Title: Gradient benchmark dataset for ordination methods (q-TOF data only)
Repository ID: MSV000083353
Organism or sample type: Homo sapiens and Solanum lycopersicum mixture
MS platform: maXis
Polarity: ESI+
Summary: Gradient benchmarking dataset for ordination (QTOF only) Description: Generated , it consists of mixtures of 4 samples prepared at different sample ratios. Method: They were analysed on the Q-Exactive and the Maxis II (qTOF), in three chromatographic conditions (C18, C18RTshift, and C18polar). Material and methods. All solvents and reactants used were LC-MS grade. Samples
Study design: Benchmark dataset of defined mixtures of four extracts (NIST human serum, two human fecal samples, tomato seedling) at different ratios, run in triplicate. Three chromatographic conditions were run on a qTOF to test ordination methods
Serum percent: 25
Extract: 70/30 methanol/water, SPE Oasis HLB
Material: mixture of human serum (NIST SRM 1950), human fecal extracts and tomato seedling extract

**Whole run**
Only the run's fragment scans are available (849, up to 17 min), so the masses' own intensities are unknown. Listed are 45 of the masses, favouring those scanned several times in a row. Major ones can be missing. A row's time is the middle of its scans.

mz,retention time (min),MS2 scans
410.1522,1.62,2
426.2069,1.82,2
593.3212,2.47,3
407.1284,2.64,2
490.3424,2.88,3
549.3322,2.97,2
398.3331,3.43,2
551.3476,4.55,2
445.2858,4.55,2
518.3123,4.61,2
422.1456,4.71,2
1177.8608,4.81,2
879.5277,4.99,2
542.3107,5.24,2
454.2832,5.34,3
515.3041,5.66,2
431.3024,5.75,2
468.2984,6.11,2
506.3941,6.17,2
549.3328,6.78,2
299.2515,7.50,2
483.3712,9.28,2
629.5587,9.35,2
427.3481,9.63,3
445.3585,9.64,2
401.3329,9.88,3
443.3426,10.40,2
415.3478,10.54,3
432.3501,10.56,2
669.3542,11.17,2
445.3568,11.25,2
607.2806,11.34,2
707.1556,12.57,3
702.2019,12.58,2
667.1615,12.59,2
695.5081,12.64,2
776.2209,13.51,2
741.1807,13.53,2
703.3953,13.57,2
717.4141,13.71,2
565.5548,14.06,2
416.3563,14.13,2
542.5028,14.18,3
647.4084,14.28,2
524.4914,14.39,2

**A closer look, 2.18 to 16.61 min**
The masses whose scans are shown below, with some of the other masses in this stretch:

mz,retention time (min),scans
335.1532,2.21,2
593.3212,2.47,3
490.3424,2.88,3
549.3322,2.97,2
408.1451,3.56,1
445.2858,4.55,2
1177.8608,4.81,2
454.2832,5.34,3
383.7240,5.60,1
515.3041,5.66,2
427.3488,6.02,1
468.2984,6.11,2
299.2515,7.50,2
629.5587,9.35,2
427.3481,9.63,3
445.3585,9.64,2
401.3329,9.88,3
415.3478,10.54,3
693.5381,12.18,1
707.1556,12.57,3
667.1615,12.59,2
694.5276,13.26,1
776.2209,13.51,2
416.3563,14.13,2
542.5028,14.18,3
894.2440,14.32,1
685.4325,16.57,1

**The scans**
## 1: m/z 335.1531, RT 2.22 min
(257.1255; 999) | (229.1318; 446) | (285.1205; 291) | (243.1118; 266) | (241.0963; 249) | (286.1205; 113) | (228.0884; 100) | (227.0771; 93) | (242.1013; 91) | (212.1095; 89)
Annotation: Probably not a sample metabolite as such: calcium adduct ion, CaC15H25N3O3+.

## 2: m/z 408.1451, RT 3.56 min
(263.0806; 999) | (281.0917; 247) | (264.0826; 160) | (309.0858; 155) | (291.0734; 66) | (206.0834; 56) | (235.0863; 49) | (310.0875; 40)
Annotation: Tentative composition C23H22NO6+.
Peak formulas, by exact mass: m/z 206.0834 C11H12NO3+

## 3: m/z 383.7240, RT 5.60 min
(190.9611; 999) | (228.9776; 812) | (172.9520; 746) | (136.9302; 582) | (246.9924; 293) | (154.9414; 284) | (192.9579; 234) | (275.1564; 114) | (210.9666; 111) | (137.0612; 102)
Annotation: Likely inorganic or metal-containing ion.

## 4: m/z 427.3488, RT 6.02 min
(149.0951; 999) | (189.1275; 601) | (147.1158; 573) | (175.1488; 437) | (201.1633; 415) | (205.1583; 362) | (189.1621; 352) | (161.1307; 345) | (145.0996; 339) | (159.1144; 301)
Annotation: Tentative composition C24H47N2O4+. The call may need more than this one scan.
Peak formulas, by exact mass: m/z 205.1583 C14H21O+; m/z 201.1633 C15H21+; m/z 189.1621 C14H21+; m/z 189.1275 C13H17O+; m/z 175.1488 C13H19+; m/z 161.1307 C12H17+; m/z 159.1144 C7H15N2O2+; m/z 149.0951 C10H13O+; m/z 147.1158 C11H15+; m/z 145.0996 C11H13+

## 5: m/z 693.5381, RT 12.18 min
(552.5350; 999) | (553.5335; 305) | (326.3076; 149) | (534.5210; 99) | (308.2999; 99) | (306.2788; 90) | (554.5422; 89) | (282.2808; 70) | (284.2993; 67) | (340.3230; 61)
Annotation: Likely inorganic or metal-containing ion.

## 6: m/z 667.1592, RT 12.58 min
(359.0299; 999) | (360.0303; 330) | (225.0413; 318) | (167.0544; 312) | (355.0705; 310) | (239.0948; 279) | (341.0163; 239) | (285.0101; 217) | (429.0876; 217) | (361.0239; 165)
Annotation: Likely siloxane background ion.

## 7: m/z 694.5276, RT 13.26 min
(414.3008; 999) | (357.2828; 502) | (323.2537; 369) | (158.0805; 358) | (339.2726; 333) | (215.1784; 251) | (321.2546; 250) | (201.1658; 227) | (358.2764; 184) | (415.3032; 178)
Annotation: Tentative composition C40H72NO8+. Another ion of the same compound would help confirm this.
Peak formulas, by exact mass: m/z 358.2764 C23H36NO2+; m/z 357.2828 C24H37O2+; m/z 321.2546 C24H33+; m/z 215.1784 C16H23+; m/z 201.1658 C15H21+; m/z 158.0805 C7H12NO3+

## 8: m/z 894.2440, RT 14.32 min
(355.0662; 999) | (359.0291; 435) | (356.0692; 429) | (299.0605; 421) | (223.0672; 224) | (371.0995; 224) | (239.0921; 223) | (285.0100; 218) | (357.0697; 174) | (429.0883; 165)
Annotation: Likely siloxane background ion.

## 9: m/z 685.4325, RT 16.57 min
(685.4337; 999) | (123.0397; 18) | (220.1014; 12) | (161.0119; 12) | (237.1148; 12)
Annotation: Tentative composition C42H63NaO4P+. Another ion of the same compound would help confirm this.

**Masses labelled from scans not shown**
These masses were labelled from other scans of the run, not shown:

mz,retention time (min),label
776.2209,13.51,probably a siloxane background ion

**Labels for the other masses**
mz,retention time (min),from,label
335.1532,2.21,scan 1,probably a calcium adduct ion
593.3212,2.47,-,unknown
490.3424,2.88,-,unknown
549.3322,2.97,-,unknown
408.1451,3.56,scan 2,tentatively C23H22NO6+
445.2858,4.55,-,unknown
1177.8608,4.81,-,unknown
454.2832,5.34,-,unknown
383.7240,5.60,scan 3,probably an inorganic or metal-containing ion
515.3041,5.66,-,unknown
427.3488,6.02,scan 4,tentatively C24H47N2O4+
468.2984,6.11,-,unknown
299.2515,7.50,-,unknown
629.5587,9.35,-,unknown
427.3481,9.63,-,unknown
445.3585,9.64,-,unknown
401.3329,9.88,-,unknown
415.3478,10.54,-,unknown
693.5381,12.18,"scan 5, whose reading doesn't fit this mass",unknown
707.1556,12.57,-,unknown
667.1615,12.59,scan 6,probably a siloxane background ion
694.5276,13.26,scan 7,tentatively C40H72NO8+
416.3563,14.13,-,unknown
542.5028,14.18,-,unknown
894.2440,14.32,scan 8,probably a siloxane background ion
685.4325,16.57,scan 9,tentatively C42H63NaO4P+